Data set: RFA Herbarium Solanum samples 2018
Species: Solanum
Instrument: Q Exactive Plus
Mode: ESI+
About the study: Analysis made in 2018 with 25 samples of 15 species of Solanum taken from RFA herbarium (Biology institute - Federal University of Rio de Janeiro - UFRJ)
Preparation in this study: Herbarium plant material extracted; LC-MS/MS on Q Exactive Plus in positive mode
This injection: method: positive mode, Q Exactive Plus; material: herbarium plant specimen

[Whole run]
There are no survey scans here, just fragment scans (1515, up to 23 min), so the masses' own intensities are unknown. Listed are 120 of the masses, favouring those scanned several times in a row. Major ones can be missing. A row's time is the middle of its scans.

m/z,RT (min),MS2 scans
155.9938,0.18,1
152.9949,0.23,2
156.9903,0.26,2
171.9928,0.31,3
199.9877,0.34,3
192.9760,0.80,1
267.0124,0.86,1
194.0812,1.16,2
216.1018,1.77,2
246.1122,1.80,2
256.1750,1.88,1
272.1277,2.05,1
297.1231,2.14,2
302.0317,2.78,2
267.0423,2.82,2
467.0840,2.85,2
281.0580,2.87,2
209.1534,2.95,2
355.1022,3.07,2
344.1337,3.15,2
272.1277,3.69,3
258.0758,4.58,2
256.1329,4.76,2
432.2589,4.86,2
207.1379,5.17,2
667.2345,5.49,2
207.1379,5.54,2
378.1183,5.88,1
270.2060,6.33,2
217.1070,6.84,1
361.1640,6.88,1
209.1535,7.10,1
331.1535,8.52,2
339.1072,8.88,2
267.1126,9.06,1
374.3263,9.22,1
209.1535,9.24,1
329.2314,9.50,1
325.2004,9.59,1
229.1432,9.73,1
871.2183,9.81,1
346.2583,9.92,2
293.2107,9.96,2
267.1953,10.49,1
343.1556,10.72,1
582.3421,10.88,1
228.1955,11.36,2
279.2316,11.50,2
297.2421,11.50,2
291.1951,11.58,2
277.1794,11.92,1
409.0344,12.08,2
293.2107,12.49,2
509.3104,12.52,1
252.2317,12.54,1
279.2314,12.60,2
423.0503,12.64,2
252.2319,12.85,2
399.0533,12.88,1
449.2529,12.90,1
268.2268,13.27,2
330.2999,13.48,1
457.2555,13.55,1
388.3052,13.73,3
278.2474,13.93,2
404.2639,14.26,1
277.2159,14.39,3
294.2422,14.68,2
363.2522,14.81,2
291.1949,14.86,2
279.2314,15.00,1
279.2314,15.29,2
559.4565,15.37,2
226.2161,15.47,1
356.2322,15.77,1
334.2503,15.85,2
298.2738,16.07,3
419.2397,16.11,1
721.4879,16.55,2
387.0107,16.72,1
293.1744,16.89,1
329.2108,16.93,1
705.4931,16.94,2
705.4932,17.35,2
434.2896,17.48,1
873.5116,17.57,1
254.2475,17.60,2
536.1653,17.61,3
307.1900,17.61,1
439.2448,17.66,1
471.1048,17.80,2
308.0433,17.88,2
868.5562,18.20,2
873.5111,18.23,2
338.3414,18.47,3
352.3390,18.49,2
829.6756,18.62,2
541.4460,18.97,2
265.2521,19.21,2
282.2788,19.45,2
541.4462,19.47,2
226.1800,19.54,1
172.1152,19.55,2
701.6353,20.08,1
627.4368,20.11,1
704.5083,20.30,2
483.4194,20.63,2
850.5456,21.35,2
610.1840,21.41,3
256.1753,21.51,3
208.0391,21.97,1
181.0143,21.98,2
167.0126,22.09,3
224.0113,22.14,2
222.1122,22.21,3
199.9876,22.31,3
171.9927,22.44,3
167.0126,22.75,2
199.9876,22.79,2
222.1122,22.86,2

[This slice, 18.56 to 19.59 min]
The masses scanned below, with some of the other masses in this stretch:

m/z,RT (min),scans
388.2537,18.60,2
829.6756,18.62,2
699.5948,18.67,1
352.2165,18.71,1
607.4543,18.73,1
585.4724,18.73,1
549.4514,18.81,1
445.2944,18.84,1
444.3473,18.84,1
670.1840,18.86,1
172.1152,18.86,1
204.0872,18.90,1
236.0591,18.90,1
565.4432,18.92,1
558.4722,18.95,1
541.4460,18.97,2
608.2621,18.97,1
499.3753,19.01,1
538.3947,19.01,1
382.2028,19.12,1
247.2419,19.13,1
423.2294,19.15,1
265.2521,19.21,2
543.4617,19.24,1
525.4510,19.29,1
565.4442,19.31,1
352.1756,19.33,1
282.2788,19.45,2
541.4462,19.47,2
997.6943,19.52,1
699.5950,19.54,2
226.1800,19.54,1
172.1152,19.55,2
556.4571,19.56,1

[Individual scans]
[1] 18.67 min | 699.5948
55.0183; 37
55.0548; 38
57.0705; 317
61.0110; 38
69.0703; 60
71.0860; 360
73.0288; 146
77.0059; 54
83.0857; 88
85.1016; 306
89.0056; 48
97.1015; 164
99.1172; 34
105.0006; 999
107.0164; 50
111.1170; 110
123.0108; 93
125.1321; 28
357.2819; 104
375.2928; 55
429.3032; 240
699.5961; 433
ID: C42H83O5S+; most likely C42H82O5S as [M+H]+. No structure assigned. Confidence 0.88.
Assigned peaks: 57.0705: C4H9+ | 69.0703: C5H9+ | 71.0860: C5H11+ | 73.0288: C3H5O2+ | 77.0059: C2H5OS+ | 83.0857: C6H11+ | 85.1016: C6H13+ | 89.0056: C3H5OS+ | 97.1015: C7H13+ | 105.0006: C3H5O2S+ | 107.0164: C3H7O2S+ | 111.1170: C8H15+ | 123.0108: C3H7O3S+ | 357.2819: C21H41O2S+ | 375.2928: C21H43O3S+ | 429.3032: C24H45O4S+ | 699.5961: C42H83O5S+ precursor

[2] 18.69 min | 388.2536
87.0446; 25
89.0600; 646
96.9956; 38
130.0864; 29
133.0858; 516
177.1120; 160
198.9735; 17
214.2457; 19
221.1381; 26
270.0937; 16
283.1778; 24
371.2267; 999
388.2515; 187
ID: [M+NH4]+ of C16H34O9: Octaethylene glycol, OCCOCCOCCOCCOCCOCCOCCOCCO. Confidence 0.92. Class: Organooxygen compounds.
Assigned peaks: 89.0600: C4H9O2+ (piece *CCOCCO) | 133.0858: C6H13O3+ (piece *CCOCCOCCO) | 177.1120: C8H17O4+ (piece *CCOCCOCCOCCO) | 371.2267: C16H35O9+ | 388.2515: C16H38NO9+ precursor
Structure candidates for C16H34O9 [M+NH4]+, most likely first: 92% Octaethylene glycol, OCCOCCOCCOCCOCCOCCOCCOCCO | 8% not listed

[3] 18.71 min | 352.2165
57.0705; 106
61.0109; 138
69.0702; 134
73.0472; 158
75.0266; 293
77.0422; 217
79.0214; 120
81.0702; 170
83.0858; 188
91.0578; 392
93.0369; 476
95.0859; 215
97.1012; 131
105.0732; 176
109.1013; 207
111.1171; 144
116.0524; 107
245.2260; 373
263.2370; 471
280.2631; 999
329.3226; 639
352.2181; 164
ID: Fragments with one fitting formula: 111.1171 C8H15+, 109.1013 C8H13+, 97.1012 C7H13+, 95.0859 C7H11+, 83.0858 C6H11+, 81.0702 C6H9+, 69.0702 C5H9+.

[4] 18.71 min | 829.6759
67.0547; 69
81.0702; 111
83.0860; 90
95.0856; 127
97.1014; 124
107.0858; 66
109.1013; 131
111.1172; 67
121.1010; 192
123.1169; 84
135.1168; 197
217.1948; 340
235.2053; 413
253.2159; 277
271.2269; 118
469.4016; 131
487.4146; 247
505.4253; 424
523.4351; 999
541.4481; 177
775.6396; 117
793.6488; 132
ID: Best ion formula, uncertain: C48H93O10+. Confidence 0.56.
Assigned peaks: 67.0547: C5H7+ | 81.0702: C6H9+ | 83.0860: C6H11+ | 95.0856: C7H11+ | 97.1014: C7H13+ | 107.0858: C8H11+ | 109.1013: C8H13+ | 111.1172: C8H15+ | 121.1010: C9H13+ | 123.1169: C9H15+ | 135.1168: C10H15+ | 217.1948: C16H25+ | 235.2053: C16H27O+ | 253.2159: C16H29O2+ | 271.2269: C16H31O3+ | 523.4351: C32H59O5+

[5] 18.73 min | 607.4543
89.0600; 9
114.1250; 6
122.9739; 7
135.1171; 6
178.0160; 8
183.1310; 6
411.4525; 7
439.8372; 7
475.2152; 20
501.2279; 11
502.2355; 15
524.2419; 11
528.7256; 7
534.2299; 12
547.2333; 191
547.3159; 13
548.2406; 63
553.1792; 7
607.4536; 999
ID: Best ion formula, uncertain: C34H64NaO7+. This ion alone may not settle the call.

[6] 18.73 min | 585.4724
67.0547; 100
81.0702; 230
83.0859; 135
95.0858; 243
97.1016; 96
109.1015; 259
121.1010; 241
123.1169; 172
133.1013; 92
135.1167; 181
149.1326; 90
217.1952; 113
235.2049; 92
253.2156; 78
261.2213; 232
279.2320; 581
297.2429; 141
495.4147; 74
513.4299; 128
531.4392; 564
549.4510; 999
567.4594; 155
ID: Best ion formula, uncertain: C34H65O7+.
Assigned peaks: 67.0547: C5H7+ | 81.0702: C6H9+ | 83.0859: C6H11+ | 95.0858: C7H11+ | 97.1016: C7H13+ | 109.1015: C8H13+ | 121.1010: C9H13+ | 123.1169: C9H15+ | 133.1013: C10H13+ | 135.1167: C10H15+ | 149.1326: C11H17+ | 217.1952: C16H25+ | 235.2049: C16H27O+ | 253.2156: C16H29O2+ | 261.2213: C18H29O+ | 279.2320: C18H31O2+ | 297.2429: C18H33O3+ | 513.4299: C34H57O3+ | 531.4392: C34H59O4+ | 549.4510: C34H61O5+

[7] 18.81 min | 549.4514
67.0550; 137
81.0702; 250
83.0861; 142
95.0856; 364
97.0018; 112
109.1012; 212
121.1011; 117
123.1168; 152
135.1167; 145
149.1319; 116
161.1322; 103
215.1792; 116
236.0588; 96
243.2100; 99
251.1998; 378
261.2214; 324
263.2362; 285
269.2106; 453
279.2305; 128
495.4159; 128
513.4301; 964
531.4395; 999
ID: Best ion formula, uncertain: C34H61O5+. Confidence 0.74.
Assigned peaks: 67.0550: C5H7+ | 81.0702: C6H9+ | 83.0861: C6H11+ | 95.0856: C7H11+ | 109.1012: C8H13+ | 121.1011: C9H13+ | 123.1168: C9H15+ | 135.1167: C10H15+ | 149.1319: C11H17+ | 161.1322: C12H17+ | 215.1792: C16H23+ | 243.2100: C18H27+ | 251.1998: C16H27O2+ | 261.2214: C18H29O+ | 263.2362: C18H31O+ | 269.2106: C16H29O3+ | 513.4301: C34H57O3+ | 531.4395: C34H59O4+

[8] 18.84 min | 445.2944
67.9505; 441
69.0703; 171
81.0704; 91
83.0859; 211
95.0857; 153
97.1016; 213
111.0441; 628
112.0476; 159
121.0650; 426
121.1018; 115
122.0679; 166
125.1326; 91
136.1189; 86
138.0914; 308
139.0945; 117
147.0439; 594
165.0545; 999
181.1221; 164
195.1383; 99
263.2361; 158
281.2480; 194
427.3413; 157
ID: Best ion formula, uncertain: C27H41O5+. Confidence 0.80.
Assigned peaks: 69.0703: C5H9+ | 81.0704: C6H9+ | 83.0859: C6H11+ | 95.0857: C7H11+ | 97.1016: C7H13+ | 111.0441: C6H7O2+ | 121.0650: C8H9O+ | 121.1018: C9H13+ | 125.1326: C9H17+ | 147.0439: C9H7O2+ | 165.0545: C9H9O3+ | 181.1221: C11H17O2+ | 195.1383: C12H19O2+ | 263.2361: C18H31O+ | 281.2480: C18H33O2+

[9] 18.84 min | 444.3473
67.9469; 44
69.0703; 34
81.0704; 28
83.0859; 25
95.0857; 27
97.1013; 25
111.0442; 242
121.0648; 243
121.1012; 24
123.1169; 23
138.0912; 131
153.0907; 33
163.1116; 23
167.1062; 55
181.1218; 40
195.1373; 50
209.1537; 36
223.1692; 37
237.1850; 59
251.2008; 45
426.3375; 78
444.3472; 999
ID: Best ion formula, uncertain: C28H46NO3+. Confidence 0.70.
Assigned peaks: 69.0703: C5H9+ | 81.0704: C6H9+ | 83.0859: C6H11+ | 95.0857: C7H11+ | 97.1013: C7H13+ | 111.0442: C6H7O2+ | 121.0648: C8H9O+ | 121.1012: C9H13+ | 123.1169: C9H15+ | 138.0912: C8H12NO+ | 153.0907: C9H13O2+ | 163.1116: C11H15O+ | 167.1062: C10H15O2+ | 181.1218: C11H17O2+ | 195.1373: C12H19O2+ | 209.1537: C13H21O2+ | 223.1692: C14H23O2+ | 237.1850: C15H25O2+ | 251.2008: C16H27O2+ | 426.3375: C28H44NO2+ | 444.3472: C28H46NO3+ precursor

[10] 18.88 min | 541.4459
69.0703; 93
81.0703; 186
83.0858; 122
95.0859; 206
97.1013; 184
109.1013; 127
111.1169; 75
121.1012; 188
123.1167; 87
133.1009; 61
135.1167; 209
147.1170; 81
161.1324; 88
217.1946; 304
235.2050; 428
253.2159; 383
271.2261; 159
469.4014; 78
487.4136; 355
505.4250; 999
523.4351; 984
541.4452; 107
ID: The ion is C32H61O6+. Confidence 0.94.
Assigned peaks: 69.0703: C5H9+ | 81.0703: C6H9+ | 83.0858: C6H11+ | 95.0859: C7H11+ | 97.1013: C7H13+ | 109.1013: C8H13+ | 111.1169: C8H15+ | 121.1012: C9H13+ | 123.1167: C9H15+ | 133.1009: C10H13+ | 135.1167: C10H15+ | 147.1170: C11H15+ | 161.1324: C12H17+ | 217.1946: C16H25+ | 235.2050: C16H27O+ | 253.2159: C16H29O2+ | 271.2261: C16H31O3+ | 487.4136: C32H55O3+ | 505.4250: C32H57O4+ | 523.4351: C32H59O5+ | 541.4452: C32H61O6+ precursor

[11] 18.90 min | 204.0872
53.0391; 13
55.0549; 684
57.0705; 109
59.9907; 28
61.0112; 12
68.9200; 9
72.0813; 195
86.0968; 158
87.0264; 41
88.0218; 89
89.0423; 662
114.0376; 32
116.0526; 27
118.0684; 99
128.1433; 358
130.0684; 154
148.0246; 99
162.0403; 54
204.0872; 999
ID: The ion is C9H18NS2+. Confidence 0.94.
Assigned peaks: 55.0549: C4H7+ | 57.0705: C4H9+ | 59.9907: CH2NS+ | 72.0813: C4H10N+ | 86.0968: C5H12N+ | 87.0264: C4H7S+ | 88.0218: C3H6NS+ | 89.0423: C4H9S+ | 114.0376: C5H8NS+ | 118.0684: C5H12NS+ | 128.1433: C8H18N+ | 130.0684: C6H12NS+ | 148.0246: C5H10NS2+ | 162.0403: C6H12NS2+ | 204.0872: C9H18NS2+ precursor

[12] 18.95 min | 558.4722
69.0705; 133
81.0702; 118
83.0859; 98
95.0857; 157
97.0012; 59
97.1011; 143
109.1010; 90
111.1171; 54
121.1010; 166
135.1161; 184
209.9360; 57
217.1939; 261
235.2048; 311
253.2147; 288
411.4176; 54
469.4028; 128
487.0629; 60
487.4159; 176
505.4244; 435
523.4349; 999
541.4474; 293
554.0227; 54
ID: C32H64NO6+; most likely C32H60O6 as [M+NH4]+. No structure assigned. Confidence 0.95.
Assigned peaks: 69.0705: C5H9+ | 81.0702: C6H9+ | 83.0859: C6H11+ | 95.0857: C7H11+ | 97.1011: C7H13+ | 109.1010: C8H13+ | 111.1171: C8H15+ | 121.1010: C9H13+ | 135.1161: C10H15+ | 235.2048: C16H27O+ | 469.4028: C32H53O2+ | 505.4244: C32H57O4+ | 523.4349: C32H59O5+ | 541.4474: C32H61O6+
Structure candidates for C32H60O6 [M+NH4]+, most likely first: 15% Malyngolide dimer, CCCCCCCCCC1(CO)CCC(C)C(=O)OC(CO)(CCCCCCCCC)CCC(C)C(=O)O1 | 85% not listed

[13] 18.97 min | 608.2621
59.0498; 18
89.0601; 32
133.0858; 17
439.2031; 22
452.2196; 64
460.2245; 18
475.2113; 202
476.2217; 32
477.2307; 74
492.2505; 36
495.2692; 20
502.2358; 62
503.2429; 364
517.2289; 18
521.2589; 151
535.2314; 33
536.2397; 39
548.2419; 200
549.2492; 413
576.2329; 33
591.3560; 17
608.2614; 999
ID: Losses from the precursor: C2H4O2 to 548.2419. Fragments with one fitting formula: 89.0601 C4H9O2+.

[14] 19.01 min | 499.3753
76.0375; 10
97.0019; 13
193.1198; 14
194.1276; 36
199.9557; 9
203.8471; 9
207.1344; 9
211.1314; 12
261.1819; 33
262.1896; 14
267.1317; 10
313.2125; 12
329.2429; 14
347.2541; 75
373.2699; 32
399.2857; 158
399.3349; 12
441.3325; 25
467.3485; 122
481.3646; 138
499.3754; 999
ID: Best ion formula, uncertain: C30H52NaO4+. Confidence 0.63.
Assigned peaks: 193.1198: C10H18NaO2+ | 261.1819: C15H26NaO2+ | 399.2857: C24H40NaO3+ | 441.3325: C27H46NaO3+ | 467.3485: C29H48NaO3+ | 481.3646: C30H50NaO3+ | 499.3754: C30H52NaO4+ precursor

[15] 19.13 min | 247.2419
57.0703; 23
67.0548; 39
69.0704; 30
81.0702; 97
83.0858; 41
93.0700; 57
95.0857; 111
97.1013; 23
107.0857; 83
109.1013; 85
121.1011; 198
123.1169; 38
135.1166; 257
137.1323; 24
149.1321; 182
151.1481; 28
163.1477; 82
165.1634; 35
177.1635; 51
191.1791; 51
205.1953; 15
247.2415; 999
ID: The ion is C18H31+. Confidence 1.00.
Assigned peaks: 57.0703: C4H9+ | 67.0548: C5H7+ | 69.0704: C5H9+ | 81.0702: C6H9+ | 83.0858: C6H11+ | 93.0700: C7H9+ | 95.0857: C7H11+ | 97.1013: C7H13+ | 107.0857: C8H11+ | 109.1013: C8H13+ | 121.1011: C9H13+ | 123.1169: C9H15+ | 135.1166: C10H15+ | 137.1323: C10H17+ | 149.1321: C11H17+ | 151.1481: C11H19+ | 163.1477: C12H19+ | 165.1634: C12H21+ | 177.1635: C13H21+ | 191.1791: C14H23+ | 205.1953: C15H25+ | 247.2415: C18H31+ precursor

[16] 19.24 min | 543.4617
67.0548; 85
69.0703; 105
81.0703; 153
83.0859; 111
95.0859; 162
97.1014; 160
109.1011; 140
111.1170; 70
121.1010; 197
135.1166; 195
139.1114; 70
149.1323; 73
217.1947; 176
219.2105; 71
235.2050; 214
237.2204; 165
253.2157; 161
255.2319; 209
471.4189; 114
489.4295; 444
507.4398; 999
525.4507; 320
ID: C32H63O6+; most likely C32H62O6 as [M+H]+. No structure assigned. Confidence 0.97.
Assigned peaks: 67.0548: C5H7+ | 69.0703: C5H9+ | 81.0703: C6H9+ | 83.0859: C6H11+ | 95.0859: C7H11+ | 97.1014: C7H13+ | 109.1011: C8H13+ | 111.1170: C8H15+ | 121.1010: C9H13+ | 135.1166: C10H15+ | 139.1114: C9H15O+ | 149.1323: C11H17+ | 217.1947: C16H25+ | 219.2105: C16H27+ | 235.2050: C16H27O+ | 237.2204: C16H29O+ | 253.2157: C16H29O2+ | 255.2319: C16H31O2+ | 471.4189: C32H55O2+ | 489.4295: C32H57O3+ | 507.4398: C32H59O4+ | 525.4507: C32H61O5+

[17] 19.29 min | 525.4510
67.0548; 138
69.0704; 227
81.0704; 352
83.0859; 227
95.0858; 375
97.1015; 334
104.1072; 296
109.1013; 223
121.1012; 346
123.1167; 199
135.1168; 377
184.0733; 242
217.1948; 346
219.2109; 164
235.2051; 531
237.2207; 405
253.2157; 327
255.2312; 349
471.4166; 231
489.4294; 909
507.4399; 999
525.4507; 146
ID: Comes out with scan 16, and together they fit one molecule, C32H62O6, as [M+H]+ there and [M+H-H2O]+ here. That would make the ion C32H61O5+.
Assigned peaks: 67.0548: C5H7+ | 69.0704: C5H9+ | 81.0704: C6H9+ | 83.0859: C6H11+ | 95.0858: C7H11+ | 97.1015: C7H13+ | 109.1013: C8H13+ | 121.1012: C9H13+ | 123.1167: C9H15+ | 135.1168: C10H15+ | 217.1948: C16H25+ | 219.2109: C16H27+ | 235.2051: C16H27O+ | 237.2207: C16H29O+ | 253.2157: C16H29O2+ | 255.2312: C16H31O2+ | 489.4294: C32H57O3+ | 507.4399: C32H59O4+ | 525.4507: C32H61O5+ precursor

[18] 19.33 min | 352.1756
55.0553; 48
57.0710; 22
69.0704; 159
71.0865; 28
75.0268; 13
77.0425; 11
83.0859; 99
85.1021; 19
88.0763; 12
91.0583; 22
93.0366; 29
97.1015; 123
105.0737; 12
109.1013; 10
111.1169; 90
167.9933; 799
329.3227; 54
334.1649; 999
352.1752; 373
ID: C19H30NOS2+; most likely C19H29NOS2 as [M+H]+. No structure assigned. Confidence 0.95.
Assigned peaks: 69.0704: C5H9+ | 83.0859: C6H11+ | 97.1015: C7H13+ | 111.1169: C8H15+ | 167.9933: C7H6NS2+ | 334.1649: C19H28NS2+ | 352.1752: C19H30NOS2+ precursor
Structure candidates for C19H29NOS2 [M+H]+, most likely first: 47% 1-(1,3-benzothiazol-2-ylsulfanyl)dodecan-2-ol, CCCCCCCCCCC(O)CSc1nc2ccccc2s1 | 3% CCCCCCCCCC(C)(O)CSc1nc2ccccc2s1 (in silico) | 50% not listed

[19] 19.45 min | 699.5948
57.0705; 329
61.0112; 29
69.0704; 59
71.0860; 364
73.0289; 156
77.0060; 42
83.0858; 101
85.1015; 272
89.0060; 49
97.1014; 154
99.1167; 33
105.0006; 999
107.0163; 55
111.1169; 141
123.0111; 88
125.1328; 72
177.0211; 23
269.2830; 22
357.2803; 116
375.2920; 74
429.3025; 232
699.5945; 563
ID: C42H83O5S+; most likely C42H82O5S as [M+H]+. No structure assigned. Confidence 0.87.
Assigned peaks: 57.0705: C4H9+ | 69.0704: C5H9+ | 71.0860: C5H11+ | 73.0289: C3H5O2+ | 77.0060: C2H5OS+ | 83.0858: C6H11+ | 85.1015: C6H13+ | 89.0060: C3H5OS+ | 97.1014: C7H13+ | 105.0006: C3H5O2S+ | 107.0163: C3H7O2S+ | 111.1169: C8H15+ | 123.0111: C3H7O3S+ | 125.1328: C9H17+ | 375.2920: C21H43O3S+ | 429.3025: C24H45O4S+ | 699.5945: C42H83O5S+ precursor

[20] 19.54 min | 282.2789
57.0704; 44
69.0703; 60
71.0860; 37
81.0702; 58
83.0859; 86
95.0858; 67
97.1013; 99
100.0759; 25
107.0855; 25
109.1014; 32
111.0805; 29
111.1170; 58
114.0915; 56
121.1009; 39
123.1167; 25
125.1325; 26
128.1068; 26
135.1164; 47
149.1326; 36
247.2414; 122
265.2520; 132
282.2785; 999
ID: Tentatively the lipid FA 18:1 amide (C18H35NO, [M+H]+). Confidence 0.51.
Assigned peaks: 57.0704: C4H9+ | 69.0703: C5H9+ | 71.0860: C5H11+ | 81.0702: C6H9+ | 83.0859: C6H11+ | 95.0858: C7H11+ | 97.1013: C7H13+ | 100.0759: C5H10NO+ | 107.0855: C8H11+ | 109.1014: C8H13+ | 111.0805: C7H11O+ | 111.1170: C8H15+ | 114.0915: C6H12NO+ | 121.1009: C9H13+ | 123.1167: C9H15+ | 125.1325: C9H17+ | 128.1068: C7H14NO+ | 135.1164: C10H15+ | 149.1326: C11H17+ | 247.2414: C18H31+ | 265.2520: C18H33O+ | 282.2785: C18H36NO+ precursor

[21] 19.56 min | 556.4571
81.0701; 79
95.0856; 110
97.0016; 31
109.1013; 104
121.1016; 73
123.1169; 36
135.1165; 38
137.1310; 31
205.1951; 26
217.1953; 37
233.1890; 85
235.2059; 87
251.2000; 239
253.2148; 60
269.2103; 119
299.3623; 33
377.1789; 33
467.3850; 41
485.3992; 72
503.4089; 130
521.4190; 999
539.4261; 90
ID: C32H62NO6+; most likely C32H58O6 as [M+NH4]+. No structure assigned. Confidence 0.98.
Assigned peaks: 81.0701: C6H9+ | 95.0856: C7H11+ | 109.1013: C8H13+ | 121.1016: C9H13+ | 233.1890: C16H25O+ | 235.2059: C16H27O+ | 251.2000: C16H27O2+ | 269.2103: C16H29O3+ | 485.3992: C32H53O3+ | 503.4089: C32H55O4+ | 521.4190: C32H57O5+

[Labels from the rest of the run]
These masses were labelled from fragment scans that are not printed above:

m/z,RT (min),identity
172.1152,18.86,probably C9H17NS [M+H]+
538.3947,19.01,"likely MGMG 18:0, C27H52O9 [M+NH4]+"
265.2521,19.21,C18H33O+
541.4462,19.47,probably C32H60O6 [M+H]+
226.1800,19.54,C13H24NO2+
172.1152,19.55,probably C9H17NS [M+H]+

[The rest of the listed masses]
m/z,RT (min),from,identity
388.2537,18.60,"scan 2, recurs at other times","Octaethylene glycol, C16H34O9 [M+NH4]+, usually a lab contaminant (perhaps background, or a peak's tail)"
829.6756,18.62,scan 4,tentatively C48H93O10+
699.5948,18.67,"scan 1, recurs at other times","probably C42H82O5S [M+H]+ (perhaps background, or a peak's tail)"
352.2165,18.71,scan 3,unassigned
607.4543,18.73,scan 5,tentatively C34H64NaO7+
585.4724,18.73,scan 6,tentatively C34H65O7+
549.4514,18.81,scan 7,tentatively C34H61O5+
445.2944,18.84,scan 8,tentatively C27H41O5+
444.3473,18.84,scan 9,tentatively C28H46NO3+
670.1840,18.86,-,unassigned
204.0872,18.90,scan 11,C9H18NS2+
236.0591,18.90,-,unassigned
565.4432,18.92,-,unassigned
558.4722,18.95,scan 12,probably C32H60O6 [M+NH4]+
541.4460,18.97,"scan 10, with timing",probably [M+H]+ of the molecule that gives 558.4722 (C32H60O6)
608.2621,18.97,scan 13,unassigned
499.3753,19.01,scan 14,tentatively C30H52NaO4+
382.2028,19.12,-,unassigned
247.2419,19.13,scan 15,C18H31+
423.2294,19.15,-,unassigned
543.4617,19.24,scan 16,probably C32H62O6 [M+H]+
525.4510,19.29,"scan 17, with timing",probably [M+H-H2O]+ of the molecule that gives 543.4617 (C32H62O6)
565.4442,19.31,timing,probably [M+Na]+ of the molecule that gives 543.4617 (C32H62O6)
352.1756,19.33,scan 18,probably C19H29NOS2 [M+H]+
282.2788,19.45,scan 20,"tentatively FA 18:1 amide, C18H35NO [M+H]+, usually a lab contaminant"
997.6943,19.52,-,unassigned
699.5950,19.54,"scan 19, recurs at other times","probably C42H82O5S [M+H]+ (perhaps background, or a peak's tail)"
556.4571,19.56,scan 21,probably C32H58O6 [M+NH4]+

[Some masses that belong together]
- At 18.95 min, 2 masses probably come from one molecule, C32H60O6: 558.4722 [M+NH4]+ and 541.4460 [M+H]+.
- At 19.24 min, 3 masses probably come from one molecule, C32H62O6: 543.4617 [M+H]+, 565.4442 [M+Na]+ and 525.4510 [M+H-H2O]+.